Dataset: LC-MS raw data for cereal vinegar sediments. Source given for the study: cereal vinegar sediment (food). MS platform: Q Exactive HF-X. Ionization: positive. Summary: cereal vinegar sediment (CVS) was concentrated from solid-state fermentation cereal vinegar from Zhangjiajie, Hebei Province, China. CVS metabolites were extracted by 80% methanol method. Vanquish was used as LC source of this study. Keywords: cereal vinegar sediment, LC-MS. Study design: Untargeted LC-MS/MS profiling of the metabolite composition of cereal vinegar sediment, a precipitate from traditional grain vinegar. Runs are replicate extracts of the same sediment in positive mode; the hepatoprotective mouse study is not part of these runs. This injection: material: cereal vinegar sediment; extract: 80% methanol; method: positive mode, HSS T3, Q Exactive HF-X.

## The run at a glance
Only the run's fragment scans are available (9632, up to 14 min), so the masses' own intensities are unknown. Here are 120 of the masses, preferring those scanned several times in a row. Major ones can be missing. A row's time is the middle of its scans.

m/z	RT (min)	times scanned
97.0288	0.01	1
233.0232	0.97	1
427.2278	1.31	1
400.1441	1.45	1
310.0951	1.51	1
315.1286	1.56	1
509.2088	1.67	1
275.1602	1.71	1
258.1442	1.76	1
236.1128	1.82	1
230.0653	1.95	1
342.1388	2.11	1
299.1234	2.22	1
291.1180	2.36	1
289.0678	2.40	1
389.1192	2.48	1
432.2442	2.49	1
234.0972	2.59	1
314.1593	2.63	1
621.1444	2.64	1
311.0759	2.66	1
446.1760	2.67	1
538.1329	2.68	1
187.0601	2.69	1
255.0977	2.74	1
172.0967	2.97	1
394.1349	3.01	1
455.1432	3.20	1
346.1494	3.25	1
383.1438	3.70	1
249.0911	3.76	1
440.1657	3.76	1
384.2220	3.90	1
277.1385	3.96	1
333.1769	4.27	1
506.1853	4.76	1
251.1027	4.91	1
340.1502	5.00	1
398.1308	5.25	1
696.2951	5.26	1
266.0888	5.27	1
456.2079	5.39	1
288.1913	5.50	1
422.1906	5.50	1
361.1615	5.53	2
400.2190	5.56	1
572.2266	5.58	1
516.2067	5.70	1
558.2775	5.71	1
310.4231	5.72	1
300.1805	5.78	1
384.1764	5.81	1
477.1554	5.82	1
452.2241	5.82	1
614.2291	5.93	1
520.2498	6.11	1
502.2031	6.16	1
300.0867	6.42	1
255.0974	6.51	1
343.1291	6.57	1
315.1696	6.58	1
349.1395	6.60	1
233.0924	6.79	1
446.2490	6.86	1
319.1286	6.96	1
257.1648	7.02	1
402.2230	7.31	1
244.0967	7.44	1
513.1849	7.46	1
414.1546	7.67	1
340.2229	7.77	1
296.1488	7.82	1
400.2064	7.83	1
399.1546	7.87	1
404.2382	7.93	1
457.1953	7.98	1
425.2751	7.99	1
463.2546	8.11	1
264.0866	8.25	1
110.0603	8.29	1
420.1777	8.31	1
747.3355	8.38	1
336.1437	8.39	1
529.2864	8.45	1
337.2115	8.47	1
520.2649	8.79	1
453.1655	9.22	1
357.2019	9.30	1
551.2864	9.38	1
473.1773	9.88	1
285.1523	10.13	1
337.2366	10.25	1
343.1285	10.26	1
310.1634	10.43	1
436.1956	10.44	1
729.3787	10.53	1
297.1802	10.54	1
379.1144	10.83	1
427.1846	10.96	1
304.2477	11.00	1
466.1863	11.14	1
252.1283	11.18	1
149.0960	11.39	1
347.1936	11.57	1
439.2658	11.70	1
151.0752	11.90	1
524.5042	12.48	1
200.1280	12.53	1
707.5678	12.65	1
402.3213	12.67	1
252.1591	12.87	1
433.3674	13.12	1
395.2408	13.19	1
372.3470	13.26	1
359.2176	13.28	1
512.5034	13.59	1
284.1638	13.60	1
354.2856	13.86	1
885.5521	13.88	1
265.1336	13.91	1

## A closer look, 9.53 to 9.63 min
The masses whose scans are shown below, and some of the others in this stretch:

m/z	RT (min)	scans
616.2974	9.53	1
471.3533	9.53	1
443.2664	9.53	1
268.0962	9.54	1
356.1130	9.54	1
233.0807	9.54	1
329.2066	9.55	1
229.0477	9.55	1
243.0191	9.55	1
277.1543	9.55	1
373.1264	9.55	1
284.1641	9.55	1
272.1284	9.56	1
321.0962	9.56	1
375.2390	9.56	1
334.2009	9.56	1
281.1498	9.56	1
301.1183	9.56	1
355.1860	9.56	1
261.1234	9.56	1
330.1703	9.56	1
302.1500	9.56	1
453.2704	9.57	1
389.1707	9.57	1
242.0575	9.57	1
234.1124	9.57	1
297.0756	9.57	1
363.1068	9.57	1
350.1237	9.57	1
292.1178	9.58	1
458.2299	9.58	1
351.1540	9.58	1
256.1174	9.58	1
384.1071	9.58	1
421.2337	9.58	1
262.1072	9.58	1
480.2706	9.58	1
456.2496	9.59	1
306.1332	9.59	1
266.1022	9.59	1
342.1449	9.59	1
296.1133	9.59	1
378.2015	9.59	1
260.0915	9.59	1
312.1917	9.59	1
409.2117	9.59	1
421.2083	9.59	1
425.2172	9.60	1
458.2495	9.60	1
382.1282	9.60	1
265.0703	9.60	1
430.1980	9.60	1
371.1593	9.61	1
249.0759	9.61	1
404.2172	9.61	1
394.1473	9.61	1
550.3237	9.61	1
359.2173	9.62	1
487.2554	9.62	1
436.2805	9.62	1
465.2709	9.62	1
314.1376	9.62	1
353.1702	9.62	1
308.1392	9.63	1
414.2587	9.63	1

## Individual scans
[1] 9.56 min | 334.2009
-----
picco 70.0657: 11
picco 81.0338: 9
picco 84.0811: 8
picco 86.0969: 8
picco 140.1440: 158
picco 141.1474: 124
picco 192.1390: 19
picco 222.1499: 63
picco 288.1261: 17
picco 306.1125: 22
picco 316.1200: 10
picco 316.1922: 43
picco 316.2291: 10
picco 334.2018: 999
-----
Best ion formula, uncertain: C19H28NO4+.
Fragment ions: 334.2018: precursor; 316.1922: C19H26NO3+; 222.1499: C13H20NO2+; 192.1390: C12H18NO+; 140.1440: C9H18N+; 86.0969: C5H12N+; 84.0811: C5H10N+; 81.0338: C5H5O+; 70.0657: C4H8N+

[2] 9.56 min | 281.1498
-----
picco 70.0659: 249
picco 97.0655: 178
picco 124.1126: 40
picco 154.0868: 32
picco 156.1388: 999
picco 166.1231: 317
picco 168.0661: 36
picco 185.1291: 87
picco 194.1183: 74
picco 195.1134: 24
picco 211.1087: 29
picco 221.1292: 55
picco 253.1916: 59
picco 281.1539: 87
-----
Best ion formula, uncertain: C14H21N2O4+.
Fragment ions: 281.1539: precursor; 221.1292: C12H17N2O2+; 194.1183: C11H16NO2+; 185.1291: C9H17N2O2+; 166.1231: C10H16NO+; 156.1388: C9H18NO+; 97.0655: C6H9O+; 70.0659: C4H8N+

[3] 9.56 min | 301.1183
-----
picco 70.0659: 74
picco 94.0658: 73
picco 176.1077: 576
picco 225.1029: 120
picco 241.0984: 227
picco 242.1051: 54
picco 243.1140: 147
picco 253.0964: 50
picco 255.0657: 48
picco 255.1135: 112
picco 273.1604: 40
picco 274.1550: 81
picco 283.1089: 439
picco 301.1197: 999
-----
Best ion formula, uncertain: C16H17N2O4+.
Fragment ions: 301.1197: precursor; 283.1089: C16H15N2O3+; 255.1135: C15H15N2O2+; 255.0657: C15H11O4+; 243.1140: C14H15N2O2+; 241.0984: C14H13N2O2+; 225.1029: C14H13N2O+; 176.1077: C11H14NO+; 94.0658: C6H8N+; 70.0659: C4H8N+

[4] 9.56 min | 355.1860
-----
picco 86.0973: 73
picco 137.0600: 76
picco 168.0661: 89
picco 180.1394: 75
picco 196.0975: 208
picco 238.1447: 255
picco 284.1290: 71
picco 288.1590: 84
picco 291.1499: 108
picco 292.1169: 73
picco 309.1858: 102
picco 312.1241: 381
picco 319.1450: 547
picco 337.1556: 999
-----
Best ion formula, uncertain: C17H27N2O6+. Some main peaks are unassigned, so the spectrum may be mixed.

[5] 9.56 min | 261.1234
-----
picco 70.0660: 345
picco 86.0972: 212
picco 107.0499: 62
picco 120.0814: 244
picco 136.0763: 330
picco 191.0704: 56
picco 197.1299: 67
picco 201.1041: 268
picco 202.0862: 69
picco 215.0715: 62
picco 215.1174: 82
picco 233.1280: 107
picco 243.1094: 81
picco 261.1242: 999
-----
Likely cyclo(tyrosyl-prolyl), O=C1NC(Cc2ccc(O)cc2)C(=O)N2CCCC12 or a close isomer (C14H16N2O3, [M+H]+). Class: Carboxylic acids and derivatives.
Fragment ions: 261.1242: precursor; 215.0715: C13H11O3+; 201.1041: C12H13N2O+; 191.0704: C11H11O3+; 136.0763: C8H10NO+; 120.0814: C8H10N+; 107.0499: C7H7O+; 86.0972: C5H12N+; 70.0660: C4H8N+

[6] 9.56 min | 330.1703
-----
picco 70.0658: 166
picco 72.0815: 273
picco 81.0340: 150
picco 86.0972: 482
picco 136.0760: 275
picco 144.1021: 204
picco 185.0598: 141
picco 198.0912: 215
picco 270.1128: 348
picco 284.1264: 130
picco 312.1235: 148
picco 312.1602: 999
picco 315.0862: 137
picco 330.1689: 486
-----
Likely formula C19H23NO4 ([M+H]+, ion C19H24NO4+).
Ranked candidates for C19H23NO4 [M+H]+: Naloxol, C=CCN1CCC23c4c5ccc(O)c4OC2C(O)CCC3(O)C1C5 20%; something else 80%
Fragment ions: 330.1689: precursor; 312.1602: C19H22NO3+; 270.1128: C16H16NO3+; 185.0598: C12H9O2+; 144.1021: C7H14NO2+; 136.0760: C8H10NO+; 86.0972: C5H12N+; 81.0340: C5H5O+; 72.0815: C4H10N+; 70.0658: C4H8N+

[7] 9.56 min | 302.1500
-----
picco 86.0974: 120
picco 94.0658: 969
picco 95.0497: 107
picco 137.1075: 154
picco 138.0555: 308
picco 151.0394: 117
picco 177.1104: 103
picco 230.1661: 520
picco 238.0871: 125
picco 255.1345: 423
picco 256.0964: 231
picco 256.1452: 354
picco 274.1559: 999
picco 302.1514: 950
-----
Likely formula C16H19N3O3 ([M+H]+, ion C16H20N3O3+).
Fragment ions: 302.1514: precursor; 274.1559: C15H20N3O2+; 256.1452: C15H18N3O+; 238.0871: C15H12NO2+; 230.1661: C14H20N3+; 151.0394: C8H7O3+; 138.0555: C7H8NO2+; 137.1075: C8H13N2+; 95.0497: C6H7O+; 94.0658: C6H8N+; 86.0974: C5H12N+

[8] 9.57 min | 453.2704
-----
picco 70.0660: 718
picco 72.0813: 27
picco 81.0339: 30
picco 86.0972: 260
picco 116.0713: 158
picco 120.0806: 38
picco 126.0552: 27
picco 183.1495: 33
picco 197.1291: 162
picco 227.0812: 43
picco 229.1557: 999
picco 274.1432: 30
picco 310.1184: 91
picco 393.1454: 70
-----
Likely formula C22H36N4O6 ([M+H]+, ion C22H37N4O6+).
Fragment ions: 229.1557: C11H21N2O3+; 197.1291: C10H17N2O2+; 116.0713: C5H10NO2+; 86.0972: C5H12N+; 70.0660: C4H8N+

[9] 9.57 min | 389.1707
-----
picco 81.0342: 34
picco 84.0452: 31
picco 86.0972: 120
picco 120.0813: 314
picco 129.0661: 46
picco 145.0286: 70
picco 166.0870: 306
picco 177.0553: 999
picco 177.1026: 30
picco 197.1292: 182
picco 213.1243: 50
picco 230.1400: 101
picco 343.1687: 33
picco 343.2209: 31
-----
Likely formula C20H24N2O6 ([M+H]+, ion C20H25N2O6+).
Fragment ions: 230.1400: C11H20NO4+; 213.1243: C10H17N2O3+; 197.1292: C10H17N2O2+; 177.0553: C10H9O3+; 166.0870: C9H12NO2+; 145.0286: C9H5O2+; 129.0661: C5H9N2O2+; 120.0813: C8H10N+; 86.0972: C5H12N+

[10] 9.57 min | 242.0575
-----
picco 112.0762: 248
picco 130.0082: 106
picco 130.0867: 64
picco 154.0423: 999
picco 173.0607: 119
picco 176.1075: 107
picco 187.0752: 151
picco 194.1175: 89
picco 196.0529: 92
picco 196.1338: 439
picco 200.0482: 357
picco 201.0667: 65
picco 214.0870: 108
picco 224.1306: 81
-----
Losses from the precursor: C2H2O to 200.0482. Low-mass fragments fit 130.0867 C6H12NO2+, 112.0762 C6H10NO+. Formula: undetermined. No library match.

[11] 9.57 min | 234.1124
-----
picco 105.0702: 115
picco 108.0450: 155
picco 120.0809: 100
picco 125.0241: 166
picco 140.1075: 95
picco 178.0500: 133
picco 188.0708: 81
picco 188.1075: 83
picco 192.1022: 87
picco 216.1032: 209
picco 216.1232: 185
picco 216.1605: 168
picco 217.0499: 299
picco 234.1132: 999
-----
Ion formula C13H16NO3+; adduct and structure open.
Fragment ions: 234.1132: precursor; 216.1032: C13H14NO2+; 192.1022: C11H14NO2+; 188.1075: C12H14NO+; 188.0708: C11H10NO2+; 178.0500: C9H8NO3+; 125.0241: C6H5O3+; 120.0809: C8H10N+; 108.0450: C6H6NO+; 105.0702: C8H9+

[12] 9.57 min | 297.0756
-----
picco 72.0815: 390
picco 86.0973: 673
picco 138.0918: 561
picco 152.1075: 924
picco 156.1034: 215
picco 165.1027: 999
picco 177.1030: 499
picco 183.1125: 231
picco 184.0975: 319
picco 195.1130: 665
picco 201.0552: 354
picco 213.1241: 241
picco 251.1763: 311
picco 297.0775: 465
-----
Low-mass fragments fit 165.1027 C9H13N2O+, 152.1075 C9H14NO+, 138.0918 C8H12NO+, 86.0973 C5H12N+, 72.0815 C4H10N+. Commonly read as 86.0973 (leucine or isoleucine immonium), though other structures fit. Formula: undetermined. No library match.

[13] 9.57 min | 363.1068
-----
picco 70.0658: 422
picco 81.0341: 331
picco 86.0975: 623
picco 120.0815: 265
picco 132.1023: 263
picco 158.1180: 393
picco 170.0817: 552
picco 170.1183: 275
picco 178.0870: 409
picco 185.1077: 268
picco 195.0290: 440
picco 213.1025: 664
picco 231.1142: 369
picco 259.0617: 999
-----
Low-mass fragments fit 170.1183 C9H16NO2+, 170.0817 C8H12NO3+, 158.1180 C8H16NO2+, 132.1023 C6H14NO2+, 120.0815 C8H10N+, 81.0341 C5H5O+, 70.0658 C4H8N+. Commonly read as 120.0815 (phenylalanine immonium), 70.0658 (proline immonium), though other structures fit. Formula: undetermined. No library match.

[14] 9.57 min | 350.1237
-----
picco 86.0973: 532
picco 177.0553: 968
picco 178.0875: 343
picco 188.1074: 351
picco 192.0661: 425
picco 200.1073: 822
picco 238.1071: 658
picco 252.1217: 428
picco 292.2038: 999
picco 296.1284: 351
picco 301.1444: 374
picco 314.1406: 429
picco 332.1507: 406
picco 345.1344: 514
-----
Best ion formula, uncertain: C17H20NO7+. This scan alone may not settle the call.
Fragment ions: 200.1073: C13H14NO+; 192.0661: C10H10NO3+; 188.1074: C12H14NO+; 178.0875: C10H12NO2+; 177.0553: C10H9O3+; 86.0973: C5H12N+

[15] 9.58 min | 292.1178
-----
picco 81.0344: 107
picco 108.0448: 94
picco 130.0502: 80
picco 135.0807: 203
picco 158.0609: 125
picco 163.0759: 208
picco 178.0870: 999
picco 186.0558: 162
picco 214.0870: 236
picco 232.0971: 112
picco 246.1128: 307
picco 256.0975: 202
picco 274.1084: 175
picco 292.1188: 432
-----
Ion formula C15H18NO5+; adduct and structure open.
Fragment ions: 292.1188: precursor; 274.1084: C15H16NO4+; 256.0975: C15H14NO3+; 246.1128: C14H16NO3+; 232.0971: C13H14NO3+; 214.0870: C13H12NO2+; 186.0558: C11H8NO2+; 178.0870: C10H12NO2+; 163.0759: C10H11O2+; 158.0609: C10H8NO+; 135.0807: C9H11O+; 130.0502: C5H8NO3+; 108.0448: C6H6NO+; 81.0344: C5H5O+

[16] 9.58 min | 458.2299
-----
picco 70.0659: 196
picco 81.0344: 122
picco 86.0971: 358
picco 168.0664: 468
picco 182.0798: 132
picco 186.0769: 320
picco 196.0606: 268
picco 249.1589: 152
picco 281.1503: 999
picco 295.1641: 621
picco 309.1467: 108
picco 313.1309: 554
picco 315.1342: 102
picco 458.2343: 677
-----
Low-mass fragments fit 168.0664 C8H10NO3+, 86.0971 C5H12N+, 70.0659 C4H8N+. Commonly read as 86.0971 (leucine or isoleucine immonium), 70.0659 (proline immonium), though other structures fit. Formula: undetermined. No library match.

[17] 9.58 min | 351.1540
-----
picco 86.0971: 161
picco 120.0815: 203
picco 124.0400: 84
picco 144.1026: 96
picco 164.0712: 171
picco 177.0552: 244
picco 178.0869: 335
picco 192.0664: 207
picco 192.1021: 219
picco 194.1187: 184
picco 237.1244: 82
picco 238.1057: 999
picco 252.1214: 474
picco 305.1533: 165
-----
Low-mass fragments fit 144.1026 C7H14NO2+, 124.0400 C6H6NO2+, 120.0815 C8H10N+, 86.0971 C5H12N+. Commonly read as 120.0815 (phenylalanine immonium), 86.0971 (leucine or isoleucine immonium), though other structures fit. Formula: undetermined. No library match.

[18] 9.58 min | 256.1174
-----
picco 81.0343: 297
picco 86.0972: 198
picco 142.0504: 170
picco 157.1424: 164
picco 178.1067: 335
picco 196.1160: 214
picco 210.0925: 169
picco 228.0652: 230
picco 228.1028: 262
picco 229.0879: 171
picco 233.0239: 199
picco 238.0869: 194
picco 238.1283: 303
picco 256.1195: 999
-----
Best ion formula, uncertain: C12H18NO5+. Another ion of the same compound would help confirm this.

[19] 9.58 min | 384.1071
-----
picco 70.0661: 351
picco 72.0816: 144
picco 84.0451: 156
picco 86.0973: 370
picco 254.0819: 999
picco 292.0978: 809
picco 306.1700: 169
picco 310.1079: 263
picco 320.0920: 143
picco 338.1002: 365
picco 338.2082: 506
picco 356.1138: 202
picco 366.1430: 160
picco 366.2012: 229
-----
Best ion formula, uncertain: C20H18NO7+. This scan alone may not settle the call.
Fragment ions: 356.1138: C19H18NO6+; 310.1079: C18H16NO4+; 292.0978: C18H14NO3+; 254.0819: C15H12NO3+; 84.0451: C4H6NO+; 72.0816: C4H10N+; 70.0661: C4H8N+

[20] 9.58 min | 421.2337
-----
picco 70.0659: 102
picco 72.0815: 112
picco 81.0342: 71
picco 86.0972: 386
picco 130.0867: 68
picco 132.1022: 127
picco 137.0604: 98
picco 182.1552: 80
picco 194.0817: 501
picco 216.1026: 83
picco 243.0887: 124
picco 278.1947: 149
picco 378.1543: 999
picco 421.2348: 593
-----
Low-mass fragments fit 137.0604 C8H9O2+, 132.1022 C6H14NO2+, 130.0867 C6H12NO2+, 86.0972 C5H12N+, 81.0342 C5H5O+, 72.0815 C4H10N+, 70.0659 C4H8N+. Commonly read as 86.0972 (leucine or isoleucine immonium), though other structures fit. Formula: undetermined. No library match.

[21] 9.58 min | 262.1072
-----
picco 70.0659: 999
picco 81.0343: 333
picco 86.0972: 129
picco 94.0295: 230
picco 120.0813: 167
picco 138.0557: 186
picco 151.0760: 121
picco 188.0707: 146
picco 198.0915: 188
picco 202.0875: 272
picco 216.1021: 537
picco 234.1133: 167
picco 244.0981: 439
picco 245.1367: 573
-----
Likely formula C14H15NO4 ([M+H]+, ion C14H16NO4+).
Ranked candidates for C14H15NO4 [M+H]+: 2-(furan-2-ylmethylamino)-3-(4-hydroxyphenyl)propanoic acid, O=C(O)C(Cc1ccc(O)cc1)NCc1ccco1 19%; O=Cc1ccc(CO)n1CCc1ccc(O)c(O)c1 5%; something else 76%
Fragment ions: 244.0981: C14H14NO3+; 234.1133: C13H16NO3+; 216.1021: C13H14NO2+; 202.0875: C12H12NO2+; 198.0915: C13H12NO+; 188.0707: C11H10NO2+; 151.0760: C9H11O2+; 138.0557: C7H8NO2+; 120.0813: C8H10N+; 94.0295: C5H4NO+; 81.0343: C5H5O+; 70.0659: C4H8N+

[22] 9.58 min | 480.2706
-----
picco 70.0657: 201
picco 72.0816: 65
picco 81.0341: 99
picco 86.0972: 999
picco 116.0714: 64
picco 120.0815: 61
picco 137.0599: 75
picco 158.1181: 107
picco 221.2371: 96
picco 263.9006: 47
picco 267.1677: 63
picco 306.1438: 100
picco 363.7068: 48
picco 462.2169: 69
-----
Low-mass fragments fit 158.1181 C8H16NO2+, 120.0815 C8H10N+, 116.0714 C5H10NO2+, 86.0972 C5H12N+, 81.0341 C5H5O+, 72.0816 C4H10N+, 70.0657 C4H8N+. Commonly read as 86.0972 (leucine or isoleucine immonium), 70.0657 (proline immonium), though other structures fit. Formula candidates: C24H38N3O7+ 0.15. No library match.

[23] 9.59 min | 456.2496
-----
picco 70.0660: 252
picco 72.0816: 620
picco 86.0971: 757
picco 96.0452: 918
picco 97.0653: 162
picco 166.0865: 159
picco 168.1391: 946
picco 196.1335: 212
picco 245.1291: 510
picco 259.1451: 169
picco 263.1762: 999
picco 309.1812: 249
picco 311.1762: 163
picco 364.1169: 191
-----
Low-mass fragments fit 168.1391 C10H18NO+, 97.0653 C6H9O+, 96.0452 C5H6NO+, 86.0971 C5H12N+, 72.0816 C4H10N+, 70.0660 C4H8N+. Commonly read as 86.0971 (leucine or isoleucine immonium), 70.0660 (proline immonium), though other structures fit. Formula candidates: C25H34N3O5+ 0.18. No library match.

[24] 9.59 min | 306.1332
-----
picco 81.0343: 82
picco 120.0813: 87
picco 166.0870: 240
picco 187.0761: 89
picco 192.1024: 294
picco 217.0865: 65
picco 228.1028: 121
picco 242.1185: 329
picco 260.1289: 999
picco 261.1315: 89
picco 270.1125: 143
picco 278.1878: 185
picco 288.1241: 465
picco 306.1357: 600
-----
Likely formula C16H19NO5 ([M+H]+, ion C16H20NO5+).
Fragment ions: 306.1357: precursor; 288.1241: C16H18NO4+; 260.1289: C15H18NO3+; 242.1185: C15H16NO2+; 228.1028: C14H14NO2+; 217.0865: C13H13O3+; 192.1024: C11H14NO2+; 187.0761: C12H11O2+; 166.0870: C9H12NO2+; 120.0813: C8H10N+; 81.0343: C5H5O+

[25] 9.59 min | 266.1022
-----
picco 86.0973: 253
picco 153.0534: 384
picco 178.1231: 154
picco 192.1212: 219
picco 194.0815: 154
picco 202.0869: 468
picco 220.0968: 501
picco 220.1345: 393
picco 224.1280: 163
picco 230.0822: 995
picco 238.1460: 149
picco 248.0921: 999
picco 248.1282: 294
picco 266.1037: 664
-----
Likely formula C13H15NO5 ([M+H]+, ion C13H16NO5+).
Fragment ions: 266.1037: precursor; 248.0921: C13H14NO4+; 230.0822: C13H12NO3+; 202.0869: C12H12NO2+; 194.0815: C10H12NO3+; 178.1231: C11H16NO+; 86.0973: C5H12N+

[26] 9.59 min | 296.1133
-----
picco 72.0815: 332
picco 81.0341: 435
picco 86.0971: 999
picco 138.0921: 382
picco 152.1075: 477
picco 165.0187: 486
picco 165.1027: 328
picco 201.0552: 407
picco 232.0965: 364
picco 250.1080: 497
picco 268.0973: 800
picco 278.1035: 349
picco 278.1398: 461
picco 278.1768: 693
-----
Best ion formula, uncertain: C14H18NO6+. This scan alone may not settle the call.
Fragment ions: 278.1035: C14H16NO5+; 250.1080: C13H16NO4+; 201.0552: C12H9O3+; 165.0187: C8H5O4+; 152.1075: C9H14NO+; 138.0921: C8H12NO+; 86.0971: C5H12N+; 81.0341: C5H5O+; 72.0815: C4H10N+

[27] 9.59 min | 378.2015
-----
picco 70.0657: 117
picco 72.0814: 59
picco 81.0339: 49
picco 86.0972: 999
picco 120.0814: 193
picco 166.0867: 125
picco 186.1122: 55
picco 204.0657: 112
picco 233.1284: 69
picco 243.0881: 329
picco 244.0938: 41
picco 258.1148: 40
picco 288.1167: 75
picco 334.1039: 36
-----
Likely formula C19H27N3O5 ([M+H]+, ion C19H28N3O5+).
Fragment ions: 204.0657: C11H10NO3+; 166.0867: C9H12NO2+; 120.0814: C8H10N+; 86.0972: C5H12N+; 81.0339: C5H5O+; 72.0814: C4H10N+; 70.0657: C4H8N+

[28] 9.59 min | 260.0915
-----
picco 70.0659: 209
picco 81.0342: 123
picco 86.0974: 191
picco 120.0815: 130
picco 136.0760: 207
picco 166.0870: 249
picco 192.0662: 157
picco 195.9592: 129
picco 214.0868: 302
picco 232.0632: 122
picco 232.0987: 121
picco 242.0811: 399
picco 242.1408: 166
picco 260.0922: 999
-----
Ion formula C14H14NO4+; adduct and structure open.

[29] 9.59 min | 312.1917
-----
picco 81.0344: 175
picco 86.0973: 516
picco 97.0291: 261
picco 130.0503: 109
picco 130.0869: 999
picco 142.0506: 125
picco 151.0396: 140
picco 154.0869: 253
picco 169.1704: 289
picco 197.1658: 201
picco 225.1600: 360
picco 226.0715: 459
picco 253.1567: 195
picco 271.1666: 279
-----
Best ion formula, uncertain: C15H26N3O4+. Another ion of the same compound would help confirm this.
Fragment ions: 271.1666: C13H23N2O4+; 253.1567: C13H21N2O3+; 225.1600: C12H21N2O2+; 197.1658: C11H21N2O+; 169.1704: C10H21N2+; 154.0869: C8H12NO2+; 151.0396: C8H7O3+; 142.0506: C6H8NO3+; 130.0869: C6H12NO2+; 130.0503: C5H8NO3+; 97.0291: C5H5O2+; 86.0973: C5H12N+; 81.0344: C5H5O+

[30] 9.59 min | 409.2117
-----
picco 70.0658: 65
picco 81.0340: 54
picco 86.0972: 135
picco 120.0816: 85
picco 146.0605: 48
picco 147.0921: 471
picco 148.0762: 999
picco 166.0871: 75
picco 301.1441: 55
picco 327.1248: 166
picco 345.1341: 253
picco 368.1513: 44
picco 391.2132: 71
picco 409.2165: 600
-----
Formula candidates: C24H29N2O4+ 0.78. If right, neutral C24H28N2O4, [M+H]+. Under C24H29N2O4+: fragment formulas: 301.1441 C18H21O4+, 166.0871 C9H12NO2+, 148.0762 C9H10NO+, 147.0921 C9H11N2+, 146.0605 C9H8NO+, 120.0816 C8H10N+, 86.0972 C5H12N+, 81.0340 C5H5O+, 70.0658 C4H8N+. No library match.

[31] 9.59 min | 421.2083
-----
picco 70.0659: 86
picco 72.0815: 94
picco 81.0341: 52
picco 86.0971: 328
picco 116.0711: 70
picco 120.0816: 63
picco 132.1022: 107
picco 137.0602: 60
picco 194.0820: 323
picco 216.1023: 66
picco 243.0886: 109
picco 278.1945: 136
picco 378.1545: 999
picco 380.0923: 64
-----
Low-mass fragments fit 132.1022 C6H14NO2+, 120.0816 C8H10N+, 116.0711 C5H10NO2+, 86.0971 C5H12N+, 81.0341 C5H5O+, 72.0815 C4H10N+, 70.0659 C4H8N+. Commonly read as 86.0971 (leucine or isoleucine immonium), though other structures fit. Formula candidates: C20H29N4O6+ 0.13. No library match.

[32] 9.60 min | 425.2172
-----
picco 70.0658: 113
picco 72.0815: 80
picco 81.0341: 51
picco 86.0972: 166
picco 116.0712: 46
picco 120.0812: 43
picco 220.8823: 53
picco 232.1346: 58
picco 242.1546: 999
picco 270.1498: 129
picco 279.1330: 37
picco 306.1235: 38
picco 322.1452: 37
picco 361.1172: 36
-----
Low-mass fragments fit 86.0972 C5H12N+, 81.0341 C5H5O+, 72.0815 C4H10N+, 70.0658 C4H8N+. Commonly read as 86.0972 (leucine or isoleucine immonium), though other structures fit. Formula: undetermined. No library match.

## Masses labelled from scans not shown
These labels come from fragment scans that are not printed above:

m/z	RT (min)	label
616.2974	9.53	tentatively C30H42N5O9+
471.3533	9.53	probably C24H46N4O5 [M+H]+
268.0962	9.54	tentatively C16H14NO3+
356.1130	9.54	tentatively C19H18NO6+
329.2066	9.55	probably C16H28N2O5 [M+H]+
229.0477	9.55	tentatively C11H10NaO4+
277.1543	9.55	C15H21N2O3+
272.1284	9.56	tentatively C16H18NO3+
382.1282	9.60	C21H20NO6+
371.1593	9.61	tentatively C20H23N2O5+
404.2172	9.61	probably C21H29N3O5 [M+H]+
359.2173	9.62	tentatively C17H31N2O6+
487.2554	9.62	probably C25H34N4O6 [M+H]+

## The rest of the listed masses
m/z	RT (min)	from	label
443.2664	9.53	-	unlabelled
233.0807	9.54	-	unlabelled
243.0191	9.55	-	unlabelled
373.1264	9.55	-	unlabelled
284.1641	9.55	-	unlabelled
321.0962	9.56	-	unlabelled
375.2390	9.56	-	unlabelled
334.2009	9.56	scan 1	tentatively C19H28NO4+
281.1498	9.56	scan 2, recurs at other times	tentatively C14H21N2O4+ (perhaps background, or a peak's tail)
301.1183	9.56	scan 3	tentatively C16H17N2O4+
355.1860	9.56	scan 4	tentatively C17H27N2O6+ (the spectrum may be mixed)
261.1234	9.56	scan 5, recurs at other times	likely cyclo(tyrosyl-prolyl) or an isomer, C14H16N2O3 [M+H]+ (perhaps background, or a peak's tail)
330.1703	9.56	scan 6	probably C19H23NO4 [M+H]+
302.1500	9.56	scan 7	probably C16H19N3O3 [M+H]+
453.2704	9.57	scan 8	probably C22H36N4O6 [M+H]+
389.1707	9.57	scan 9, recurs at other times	probably C20H24N2O6 [M+H]+ (perhaps background, or a peak's tail)
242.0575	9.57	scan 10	unlabelled
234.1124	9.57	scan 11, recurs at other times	C13H16NO3+ (perhaps background, or a peak's tail)
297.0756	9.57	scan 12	unlabelled
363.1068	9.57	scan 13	unlabelled
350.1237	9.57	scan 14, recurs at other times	tentatively C17H20NO7+ (perhaps background, or a peak's tail)
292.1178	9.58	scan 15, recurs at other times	C15H18NO5+ (perhaps background, or a peak's tail)
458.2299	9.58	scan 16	unlabelled
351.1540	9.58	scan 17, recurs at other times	unlabelled (perhaps background, or a peak's tail)
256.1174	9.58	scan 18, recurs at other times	tentatively C12H18NO5+ (perhaps background, or a peak's tail)
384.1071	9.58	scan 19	tentatively C20H18NO7+
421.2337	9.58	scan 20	unlabelled
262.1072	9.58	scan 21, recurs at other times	probably C14H15NO4 [M+H]+ (perhaps background, or a peak's tail)
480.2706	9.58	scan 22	unlabelled
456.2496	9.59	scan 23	unlabelled
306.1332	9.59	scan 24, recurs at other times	probably C16H19NO5 [M+H]+ (perhaps background, or a peak's tail)
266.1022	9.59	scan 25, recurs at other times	probably C13H15NO5 [M+H]+ (perhaps background, or a peak's tail)
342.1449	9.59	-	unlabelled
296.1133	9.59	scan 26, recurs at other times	tentatively C14H18NO6+ (perhaps background, or a peak's tail)
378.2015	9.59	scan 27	probably C19H27N3O5 [M+H]+
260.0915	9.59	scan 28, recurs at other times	probably C14H14NO4+ (perhaps background, or a peak's tail)
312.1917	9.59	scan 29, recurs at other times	tentatively C15H26N3O4+ (perhaps background, or a peak's tail)
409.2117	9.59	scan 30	unlabelled
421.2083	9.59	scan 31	unlabelled
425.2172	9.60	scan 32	unlabelled
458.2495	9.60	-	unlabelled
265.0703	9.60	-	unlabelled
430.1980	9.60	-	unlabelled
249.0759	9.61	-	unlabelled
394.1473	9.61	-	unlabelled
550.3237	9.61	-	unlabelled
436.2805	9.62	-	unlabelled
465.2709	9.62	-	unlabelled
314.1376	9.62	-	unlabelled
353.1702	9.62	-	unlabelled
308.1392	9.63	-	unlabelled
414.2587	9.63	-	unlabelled